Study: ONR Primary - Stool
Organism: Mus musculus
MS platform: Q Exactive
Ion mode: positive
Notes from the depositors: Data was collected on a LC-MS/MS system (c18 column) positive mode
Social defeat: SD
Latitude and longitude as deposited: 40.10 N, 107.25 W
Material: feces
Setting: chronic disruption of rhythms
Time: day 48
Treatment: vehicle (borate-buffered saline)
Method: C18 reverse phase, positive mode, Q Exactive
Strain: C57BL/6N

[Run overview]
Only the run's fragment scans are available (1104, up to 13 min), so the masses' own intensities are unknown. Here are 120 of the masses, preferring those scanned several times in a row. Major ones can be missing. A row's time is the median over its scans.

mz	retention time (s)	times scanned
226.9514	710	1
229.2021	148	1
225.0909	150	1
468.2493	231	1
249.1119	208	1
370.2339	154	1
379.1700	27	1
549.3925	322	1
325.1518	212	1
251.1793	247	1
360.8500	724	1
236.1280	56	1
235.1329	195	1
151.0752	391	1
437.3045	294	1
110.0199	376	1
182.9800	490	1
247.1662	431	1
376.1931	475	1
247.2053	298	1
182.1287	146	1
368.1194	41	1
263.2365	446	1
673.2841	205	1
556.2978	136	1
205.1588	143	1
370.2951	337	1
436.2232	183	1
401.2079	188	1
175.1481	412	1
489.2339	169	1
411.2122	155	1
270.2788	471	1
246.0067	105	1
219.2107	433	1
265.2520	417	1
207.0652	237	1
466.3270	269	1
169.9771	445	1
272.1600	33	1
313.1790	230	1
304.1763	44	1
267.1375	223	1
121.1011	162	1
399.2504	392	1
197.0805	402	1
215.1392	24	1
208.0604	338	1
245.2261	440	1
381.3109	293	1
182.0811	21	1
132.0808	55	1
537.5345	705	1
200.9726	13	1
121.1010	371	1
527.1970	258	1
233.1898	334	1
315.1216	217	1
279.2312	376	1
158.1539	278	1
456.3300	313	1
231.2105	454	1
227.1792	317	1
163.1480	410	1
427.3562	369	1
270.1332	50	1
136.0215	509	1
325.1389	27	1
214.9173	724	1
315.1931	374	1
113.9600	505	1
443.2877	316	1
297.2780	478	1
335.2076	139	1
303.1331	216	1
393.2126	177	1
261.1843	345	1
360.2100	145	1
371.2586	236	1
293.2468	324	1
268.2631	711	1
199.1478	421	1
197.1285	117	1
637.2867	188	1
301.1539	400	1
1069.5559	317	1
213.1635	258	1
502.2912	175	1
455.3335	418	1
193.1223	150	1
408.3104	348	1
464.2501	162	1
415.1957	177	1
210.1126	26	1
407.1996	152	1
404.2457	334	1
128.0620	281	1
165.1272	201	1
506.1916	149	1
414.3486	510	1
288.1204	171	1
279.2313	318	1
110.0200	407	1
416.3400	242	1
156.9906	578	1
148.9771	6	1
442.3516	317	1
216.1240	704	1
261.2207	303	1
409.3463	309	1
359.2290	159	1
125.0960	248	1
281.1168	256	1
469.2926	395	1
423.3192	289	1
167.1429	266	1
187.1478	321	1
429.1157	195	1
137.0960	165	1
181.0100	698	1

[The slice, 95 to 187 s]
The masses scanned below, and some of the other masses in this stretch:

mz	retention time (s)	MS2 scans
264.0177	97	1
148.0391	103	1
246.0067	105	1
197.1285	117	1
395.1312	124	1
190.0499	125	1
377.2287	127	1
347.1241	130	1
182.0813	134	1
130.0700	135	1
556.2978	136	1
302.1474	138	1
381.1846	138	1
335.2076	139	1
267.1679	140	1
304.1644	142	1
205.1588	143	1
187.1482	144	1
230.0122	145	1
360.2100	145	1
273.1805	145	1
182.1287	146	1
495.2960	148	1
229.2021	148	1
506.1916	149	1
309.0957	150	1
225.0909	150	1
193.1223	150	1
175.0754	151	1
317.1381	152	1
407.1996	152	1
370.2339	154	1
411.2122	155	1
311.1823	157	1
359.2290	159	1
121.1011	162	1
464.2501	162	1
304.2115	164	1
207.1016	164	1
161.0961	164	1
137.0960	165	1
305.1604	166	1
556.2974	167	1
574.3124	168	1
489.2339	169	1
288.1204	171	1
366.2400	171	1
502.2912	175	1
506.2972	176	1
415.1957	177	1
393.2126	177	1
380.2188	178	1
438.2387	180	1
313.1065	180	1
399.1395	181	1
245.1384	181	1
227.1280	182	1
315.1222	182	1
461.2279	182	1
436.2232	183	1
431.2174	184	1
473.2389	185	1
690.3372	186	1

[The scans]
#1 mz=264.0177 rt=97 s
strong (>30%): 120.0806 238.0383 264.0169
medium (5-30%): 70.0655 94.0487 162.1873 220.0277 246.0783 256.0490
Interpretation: Losses from the precursor: CO2 to 220.0277. Small ions: 70.0655 C4H8N+.

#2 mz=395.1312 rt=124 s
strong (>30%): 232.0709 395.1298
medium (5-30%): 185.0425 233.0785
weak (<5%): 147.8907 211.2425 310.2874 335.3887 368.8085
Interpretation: [M+Na]+ of C17H24O9; probably Syringin, COc1cc(C=CCO)cc(OC)c1OC1OC(CO)C(O)C(O)C1O or a near isomer.
Peak assignments:
  185.0425 C6H10NaO5+
  232.0709 C11H13NaO4+•
  233.0785 C11H14NaO4+
  395.1298 C17H24NaO9+ (precursor)

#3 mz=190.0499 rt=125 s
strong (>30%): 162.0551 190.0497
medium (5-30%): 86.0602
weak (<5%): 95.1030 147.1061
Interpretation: Ion C10H8NO3+, likely [M+H]+ of C10H7NO3; structure open.
Peak assignments:
  162.0551 C9H8NO2+ loss of CO
  190.0497 C10H8NO3+ (precursor)
Structure candidates for C10H7NO3 [M+H]+, most likely first:
  Kynurenic acid, O=C(O)c1cc(=O)c2ccccc2[nH]1: 41%
  (8-hydroxyquinolin-2-yl) formate, O=COc1ccc2cccc(O)c2n1: 5%
  4-acetyl-1,3-benzoxazole-2-carbaldehyde, CC(=O)c1cccc2oc(C=O)nc12: 3%
  none of these: 51%

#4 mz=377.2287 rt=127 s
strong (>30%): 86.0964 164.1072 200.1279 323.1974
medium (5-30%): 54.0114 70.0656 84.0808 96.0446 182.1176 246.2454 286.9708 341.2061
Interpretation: Ion C17H33N2O7+, likely [M+H]+ of C17H32N2O7; structure open.
Peak assignments:
  70.0656 C4H8N+
  84.0808 C5H10N+
  86.0964 C5H12N+
  96.0446 C5H6NO+
  164.1072 C10H14NO+
  182.1176 C10H16NO2+
  200.1279 C10H18NO3+
  323.1974 C17H27N2O4+ loss of 3 H2O
  341.2061 C17H29N2O5+ loss of 2 H2O

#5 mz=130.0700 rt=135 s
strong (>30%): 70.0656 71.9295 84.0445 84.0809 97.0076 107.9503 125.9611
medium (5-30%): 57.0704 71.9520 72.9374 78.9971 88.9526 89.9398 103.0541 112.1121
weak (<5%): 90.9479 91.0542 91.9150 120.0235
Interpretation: Small ions: 84.0809 C5H10N+, 70.0656 C4H8N+, 57.0704 C4H9+.

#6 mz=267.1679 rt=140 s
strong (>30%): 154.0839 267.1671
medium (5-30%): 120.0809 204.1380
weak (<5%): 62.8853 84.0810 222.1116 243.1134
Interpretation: Ion C12H24N2NaO3+, likely [M+Na]+ of C12H24N2O3; structure open.
Peak assignments:
  84.0810 C5H10N+
  120.0809 C8H10N+
  154.0839 C6H13NNaO2+
  267.1671 C12H24N2NaO3+ (precursor)
Structure candidates for C12H24N2O3 [M+Na]+, most likely first:
  Leucylleucine, CC(C)CC(N)C(=O)NC(CC(C)C)C(=O)O: 48%
  none of these: 52%

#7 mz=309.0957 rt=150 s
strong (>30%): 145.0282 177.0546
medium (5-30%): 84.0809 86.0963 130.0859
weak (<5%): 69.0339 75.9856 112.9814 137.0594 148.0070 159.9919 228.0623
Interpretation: Losses from the precursor: C5H8O4 to 177.0546. Small ions: 86.0963 C5H12N+, 84.0809 C5H10N+. Formula candidates: C9H18N4O6P+ 0.08.

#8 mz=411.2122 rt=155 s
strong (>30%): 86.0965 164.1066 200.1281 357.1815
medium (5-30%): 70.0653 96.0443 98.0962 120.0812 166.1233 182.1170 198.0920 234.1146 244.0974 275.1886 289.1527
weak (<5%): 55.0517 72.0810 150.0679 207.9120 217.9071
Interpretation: Losses from the precursor: 3 H2O to 357.1815. Small ions: 166.1233 C10H16NO+, 120.0812 C8H10N+, 98.0962 C6H12N+, 96.0443 C5H6NO+, 86.0965 C5H12N+, 70.0653 C4H8N+. Formula candidates: C20H31N2O7+ 0.32.

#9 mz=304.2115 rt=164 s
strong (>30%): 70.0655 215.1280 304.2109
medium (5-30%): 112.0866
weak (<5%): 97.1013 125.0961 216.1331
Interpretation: Formula candidates: C15H30NO5+ 0.73. Under C15H30NO5+: assigned product ions: 215.1280 C11H19O4+, 70.0655 C4H8N+.

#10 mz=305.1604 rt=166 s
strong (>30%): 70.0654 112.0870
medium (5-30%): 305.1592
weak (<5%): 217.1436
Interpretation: Formula candidates: C15H21N4O3+ 0.60. Top candidate: [M+H]+ of C15H20N4O3. Under C15H21N4O3+: peaks explained: 112.0870 C5H10N3+, 70.0654 C4H8N+.

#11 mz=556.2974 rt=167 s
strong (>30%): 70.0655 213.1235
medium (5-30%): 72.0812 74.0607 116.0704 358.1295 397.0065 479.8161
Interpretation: Ion C25H42N5O9+, likely [M+H]+ of C25H41N5O9; structure open. This ion alone may not settle the call.
Peak assignments:
  70.0655 C4H8N+
  72.0812 C4H10N+
  74.0607 C3H8NO+
  116.0704 C5H10NO2+
  213.1235 C10H17N2O3+

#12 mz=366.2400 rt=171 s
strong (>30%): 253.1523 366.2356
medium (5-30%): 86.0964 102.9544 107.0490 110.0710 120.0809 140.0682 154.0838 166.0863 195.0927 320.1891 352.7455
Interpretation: Small ions: 120.0809 C8H10N+, 110.0710 C5H8N3+, 107.0490 C7H7O+, 86.0964 C5H12N+.

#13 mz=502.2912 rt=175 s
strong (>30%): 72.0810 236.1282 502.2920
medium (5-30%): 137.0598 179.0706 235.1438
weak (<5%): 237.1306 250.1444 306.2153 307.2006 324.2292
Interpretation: Ion C27H40N3O6+, likely [M+H]+ of C27H39N3O6; structure open. Class: Phenols.
Peak assignments:
  72.0810 C4H10N+
  137.0598 C8H9O2+
  179.0706 C10H11O3+
  235.1438 C13H19N2O2+
  236.1282 C13H18NO3+
  250.1444 C14H20NO3+
  307.2006 C17H27N2O3+
  324.2292 C17H30N3O3+
  502.2920 C27H40N3O6+ (precursor)
Structure candidates for C27H39N3O6 [M+H]+, most likely first:
  COc1cc(CCC(=O)NCCCCNCCCNC(=O)CCc2ccc(O)c(OC)c2)ccc1O (in silico): 16%
  COc1ccc(CCC(=O)NCCCCNCCCNC(=O)CCc2ccc(OC)c(O)c2)cc1O (in silico): 3%
  none of these: 81%

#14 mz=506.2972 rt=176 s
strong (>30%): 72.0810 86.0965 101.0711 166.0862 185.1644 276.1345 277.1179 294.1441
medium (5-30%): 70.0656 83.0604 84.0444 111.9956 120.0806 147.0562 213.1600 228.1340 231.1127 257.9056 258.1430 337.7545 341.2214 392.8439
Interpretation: Ion C25H40N5O6+, likely [M+H]+ of C25H39N5O6; structure open.
Peak assignments:
  70.0656 C4H8N+
  72.0810 C4H10N+
  83.0604 C4H7N2+
  84.0444 C4H6NO+
  86.0965 C5H12N+
  101.0711 C4H9N2O+
  120.0806 C8H10N+
  147.0562 C8H7N2O+
  166.0862 C9H12NO2+
  185.1644 C10H21N2O+
  213.1600 C11H21N2O2+
  228.1340 C10H18N3O3+
  231.1127 C13H15N2O2+
  276.1345 C14H18N3O3+
  277.1179 C14H17N2O4+
  294.1441 C14H20N3O4+
  341.2214 C21H29N2O2+
Structure candidates for C25H39N5O6 [M+H]+, most likely first:
  CCC(C)C(N)C(=O)NC(C(=O)NC(CCC(N)=O)C(=O)NC(Cc1ccccc1)C(=O)O)C(C)C (in silico): 20%
  none of these: 80%

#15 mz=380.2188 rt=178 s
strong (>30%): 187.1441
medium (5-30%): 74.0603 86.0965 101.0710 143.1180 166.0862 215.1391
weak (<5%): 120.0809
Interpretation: Ion C19H30N3O5+, likely [M+H]+ of C19H29N3O5; structure open. Class: Polypeptides.
Peak assignments:
  74.0603 C3H8NO+
  86.0965 C5H12N+
  101.0710 C4H9N2O+
  143.1180 C7H15N2O+
  166.0862 C9H12NO2+
  187.1441 C9H19N2O2+
  215.1391 C10H19N2O3+
Structure candidates for C19H29N3O5 [M+H]+, most likely first:
  Thr-Ile-Phe, CCC(C)C(NC(=O)C(N)C(C)O)C(=O)NC(Cc1ccccc1)C(=O)O: 44%
  Thr-Leu-Phe, CC(C)CC(NC(=O)C(N)C(C)O)C(=O)NC(Cc1ccccc1)C(=O)O: 7%
  none of these: 49%

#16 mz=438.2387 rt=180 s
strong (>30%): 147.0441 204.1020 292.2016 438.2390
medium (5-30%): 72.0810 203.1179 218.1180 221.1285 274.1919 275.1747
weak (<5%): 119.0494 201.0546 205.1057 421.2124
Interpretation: [M+H]+ of C25H31N3O4. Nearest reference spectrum Dicoumaroyl Spermidine, O=C(C=Cc1ccc(O)cc1)NCCCCNCCCNC(=O)C=Cc1ccc(O)cc1; the fit is partial, so an isomer is as likely.
Peak assignments:
  72.0810 C4H10N+
  119.0494 C8H7O+
  147.0441 C9H7O2+
  203.1179 C12H15N2O+
  204.1020 C12H14NO2+
  221.1285 C12H17N2O2+
  274.1919 C16H24N3O+
  275.1747 C16H23N2O2+
  292.2016 C16H26N3O2+
  421.2124 C25H29N2O4+ loss of NH3
  438.2390 C25H32N3O4+ (precursor)

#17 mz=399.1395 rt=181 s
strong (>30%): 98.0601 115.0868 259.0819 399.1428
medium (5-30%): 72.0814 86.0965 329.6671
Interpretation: Formula candidates: C17H23N2O9+ 0.75. Top candidate: [M+H]+ of C17H22N2O9. Under C17H23N2O9+: assigned ions: 259.0819 C11H15O7+, 115.0868 C5H11N2O+, 98.0601 C5H8NO+, 86.0965 C5H12N+, 72.0814 C4H10N+.

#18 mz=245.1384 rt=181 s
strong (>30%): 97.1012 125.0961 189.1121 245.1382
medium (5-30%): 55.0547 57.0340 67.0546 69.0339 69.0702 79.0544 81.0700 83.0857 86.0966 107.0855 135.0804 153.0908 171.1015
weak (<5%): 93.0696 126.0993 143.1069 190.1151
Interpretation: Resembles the [M+H]+ spectrum of Diethyl 2-methyl-3-oxosuccinate (CCOC(=O)C(=O)C(C)C(=O)OCC, m/z 203.0914); the precursor differs by +C3H6. (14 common, 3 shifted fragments) Ion C12H21O5+, neutral C12H20O5. Treat the relationship as a lead only.
Peak assignments:
  55.0547 C4H7+
  57.0340 C3H5O+
  67.0546 C5H7+
  69.0339 C4H5O+
  69.0702 C5H9+
  79.0544 C6H7+
  81.0700 C6H9+
  83.0857 C6H11+
  93.0696 C7H9+
  97.1012 C7H13+
  107.0855 C8H11+
  125.0961 C8H13O+
  135.0804 C9H11O+
  153.0908 C9H13O2+ loss of C3H8O3
  171.1015 C9H15O3+ loss of C3H6O2
  189.1121 C9H17O4+ loss of C3H4O
  245.1382 C12H21O5+ (precursor)

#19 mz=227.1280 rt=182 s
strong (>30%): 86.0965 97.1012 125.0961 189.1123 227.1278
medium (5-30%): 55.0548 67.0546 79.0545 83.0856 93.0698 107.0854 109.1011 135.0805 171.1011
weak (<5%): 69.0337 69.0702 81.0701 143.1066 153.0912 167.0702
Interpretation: Comes out with scan 18, and the two masses fit one molecule, C12H20O5, as [M+H]+ there and [M+H-H2O]+ here. Without that clue: Small ions: 143.1066 C8H15O2+, 135.0805 C9H11O+, 125.0961 C8H13O+, 109.1011 C8H13+, 107.0854 C8H11+, 97.1012 C7H13+, 93.0698 C7H9+, 86.0965 C5H12N+, 83.0856 C6H11+, 81.0701 C6H9+, 79.0545 C6H7+, 67.0546 C5H7+, 55.0548 C4H7+.

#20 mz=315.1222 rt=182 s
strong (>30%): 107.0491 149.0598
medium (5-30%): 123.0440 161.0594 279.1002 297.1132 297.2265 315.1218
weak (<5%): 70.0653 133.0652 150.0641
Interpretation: Ion formula C18H19O5+; adduct and structure open.
Peak assignments:
  107.0491 C7H7O+
  123.0440 C7H7O2+
  133.0652 C9H9O+
  149.0598 C9H9O2+
  161.0594 C10H9O2+
  297.1132 C18H17O4+ loss of H2O
  315.1218 C18H19O5+ (precursor)

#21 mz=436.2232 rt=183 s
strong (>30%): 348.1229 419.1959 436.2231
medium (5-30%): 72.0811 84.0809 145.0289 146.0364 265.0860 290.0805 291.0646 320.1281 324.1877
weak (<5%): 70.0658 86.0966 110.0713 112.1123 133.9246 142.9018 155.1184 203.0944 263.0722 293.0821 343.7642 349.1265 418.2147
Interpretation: Ion C25H30N3O4+, likely [M+H]+ of C25H29N3O4; structure open.
Peak assignments:
  72.0811 C4H10N+
  84.0809 C5H10N+
  86.0966 C5H12N+
  112.1123 C7H14N+
  145.0289 C9H5O2+
  155.1184 C8H15N2O+
  265.0860 C17H13O3+
  290.0805 C18H12NO3+
  291.0646 C18H11O4+
  293.0821 C18H13O4+
  320.1281 C20H18NO3+
  348.1229 C21H18NO4+ loss of C4H12N2
  419.1959 C25H27N2O4+ loss of NH3
  436.2231 C25H30N3O4+ (precursor)
Structure candidates for C25H29N3O4 [M+H]+, most likely first:
  Cadabicine, O=C1C=Cc2ccc(O)c(c2)Oc2ccc(cc2)C=CC(=O)NCCCNCCCCN1: 22%
  O=C1C=Cc2ccc(cc2)Oc2cc(ccc2O)C=CC(=O)NCCCNCCCCN1 (in silico): 6%
  none of these: 72%

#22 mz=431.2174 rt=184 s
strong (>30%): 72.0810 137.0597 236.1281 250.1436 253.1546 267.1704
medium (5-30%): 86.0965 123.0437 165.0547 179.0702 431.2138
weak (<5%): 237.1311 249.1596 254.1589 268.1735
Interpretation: Ion C23H31N2O6+, likely [M+H]+ of C23H30N2O6; structure open. Class: Phenols.
Peak assignments:
  72.0810 C4H10N+
  86.0965 C5H12N+
  123.0437 C7H7O2+
  137.0597 C8H9O2+
  165.0547 C9H9O3+
  179.0702 C10H11O3+
  236.1281 C13H18NO3+
  250.1436 C14H20NO3+
  253.1546 C13H21N2O3+
  267.1704 C14H23N2O3+
  431.2138 C23H31N2O6+ (precursor)
Structure candidates for C23H30N2O6 [M+H]+, most likely first:
  COc1cc(CCC(=O)NCCCCNC(=O)CCc2ccc(O)c(O)c2)ccc1O (in silico): 20%
  COc1ccc(CCC(=O)NCCCCNC(=O)CCc2ccc(O)c(O)c2)cc1O (in silico): 3%
  none of these: 77%

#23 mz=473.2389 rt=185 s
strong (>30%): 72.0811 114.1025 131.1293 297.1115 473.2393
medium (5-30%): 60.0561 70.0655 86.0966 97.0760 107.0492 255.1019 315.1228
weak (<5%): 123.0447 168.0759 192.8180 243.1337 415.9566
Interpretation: Ion C24H33N4O6+, likely [M+H]+ of C24H32N4O6; structure open. A better scan would help confirm this.
Peak assignments:
  70.0655 C4H8N+
  72.0811 C4H10N+
  86.0966 C5H12N+
  97.0760 C5H9N2+
  107.0492 C7H7O+
  114.1025 C5H12N3+
  131.1293 C5H15N4+
  168.0759 C7H10N3O2+
  243.1337 C11H19N2O4+
  255.1019 C16H15O3+
  297.1115 C18H17O4+
  315.1228 C18H19O5+
  473.2393 C24H33N4O6+ (precursor)

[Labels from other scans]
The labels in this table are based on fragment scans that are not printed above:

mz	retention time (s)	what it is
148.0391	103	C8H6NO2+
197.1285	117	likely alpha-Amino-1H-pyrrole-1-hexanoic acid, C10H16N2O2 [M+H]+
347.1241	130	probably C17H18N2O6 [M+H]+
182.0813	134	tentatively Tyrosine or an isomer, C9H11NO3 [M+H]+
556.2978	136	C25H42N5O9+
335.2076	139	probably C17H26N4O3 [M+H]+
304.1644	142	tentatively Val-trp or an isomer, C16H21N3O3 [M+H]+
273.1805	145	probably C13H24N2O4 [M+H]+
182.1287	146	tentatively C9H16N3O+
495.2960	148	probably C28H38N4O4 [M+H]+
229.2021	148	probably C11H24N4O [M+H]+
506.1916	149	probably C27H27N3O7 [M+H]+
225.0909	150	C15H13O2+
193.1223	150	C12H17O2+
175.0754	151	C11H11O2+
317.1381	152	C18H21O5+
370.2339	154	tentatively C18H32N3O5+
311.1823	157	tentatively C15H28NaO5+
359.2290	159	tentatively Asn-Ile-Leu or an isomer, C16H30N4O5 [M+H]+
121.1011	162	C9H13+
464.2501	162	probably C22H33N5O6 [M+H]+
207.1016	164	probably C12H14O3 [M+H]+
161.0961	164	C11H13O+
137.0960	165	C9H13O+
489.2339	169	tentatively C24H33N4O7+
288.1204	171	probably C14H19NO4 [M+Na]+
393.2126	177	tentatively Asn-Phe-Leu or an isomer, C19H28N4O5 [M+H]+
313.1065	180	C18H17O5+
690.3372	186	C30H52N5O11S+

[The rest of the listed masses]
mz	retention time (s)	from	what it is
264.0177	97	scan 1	unknown
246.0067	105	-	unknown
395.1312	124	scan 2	likely Syringin or an isomer, C17H24O9 [M+Na]+
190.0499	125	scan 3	probably C10H7NO3 [M+H]+
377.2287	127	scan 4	probably C17H32N2O7 [M+H]+
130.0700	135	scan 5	unknown
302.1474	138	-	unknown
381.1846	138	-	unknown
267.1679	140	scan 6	probably C12H24N2O3 [M+Na]+
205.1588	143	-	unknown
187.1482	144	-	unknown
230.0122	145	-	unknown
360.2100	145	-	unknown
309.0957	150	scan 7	unknown
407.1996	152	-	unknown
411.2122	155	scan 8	unknown
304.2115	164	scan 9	unknown
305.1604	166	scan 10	unknown
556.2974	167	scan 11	probably C25H41N5O9 [M+H]+
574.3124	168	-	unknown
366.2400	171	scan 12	unknown
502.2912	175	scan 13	probably C27H39N3O6 [M+H]+
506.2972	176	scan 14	probably C25H39N5O6 [M+H]+
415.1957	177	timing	probably [M+Na]+ of the molecule that gives 393.2126 (tentatively Asn-Phe-Leu or an isomer)
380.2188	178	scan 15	probably C19H29N3O5 [M+H]+
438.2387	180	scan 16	tentatively Dicoumaroyl Spermidine or an isomer, C25H31N3O4 [M+H]+
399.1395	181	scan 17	unknown
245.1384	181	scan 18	probably C12H20O5 [M+H]+
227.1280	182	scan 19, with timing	probably [M+H-H2O]+ of the molecule that gives 245.1384 (C12H20O5)
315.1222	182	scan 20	C18H19O5+
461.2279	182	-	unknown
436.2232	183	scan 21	probably C25H29N3O4 [M+H]+
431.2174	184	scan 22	probably C23H30N2O6 [M+H]+
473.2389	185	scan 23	probably C24H32N4O6 [M+H]+

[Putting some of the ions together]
- At 177 s, 2 masses probably come from one molecule, tentatively Asn-Phe-Leu or an isomer (C19H28N4O5): 393.2126 [M+H]+ and 415.1957 [M+Na]+.
- At 181 s, 2 masses probably come from one molecule, C12H20O5: 245.1384 [M+H]+ and 227.1280 [M+H-H2O]+.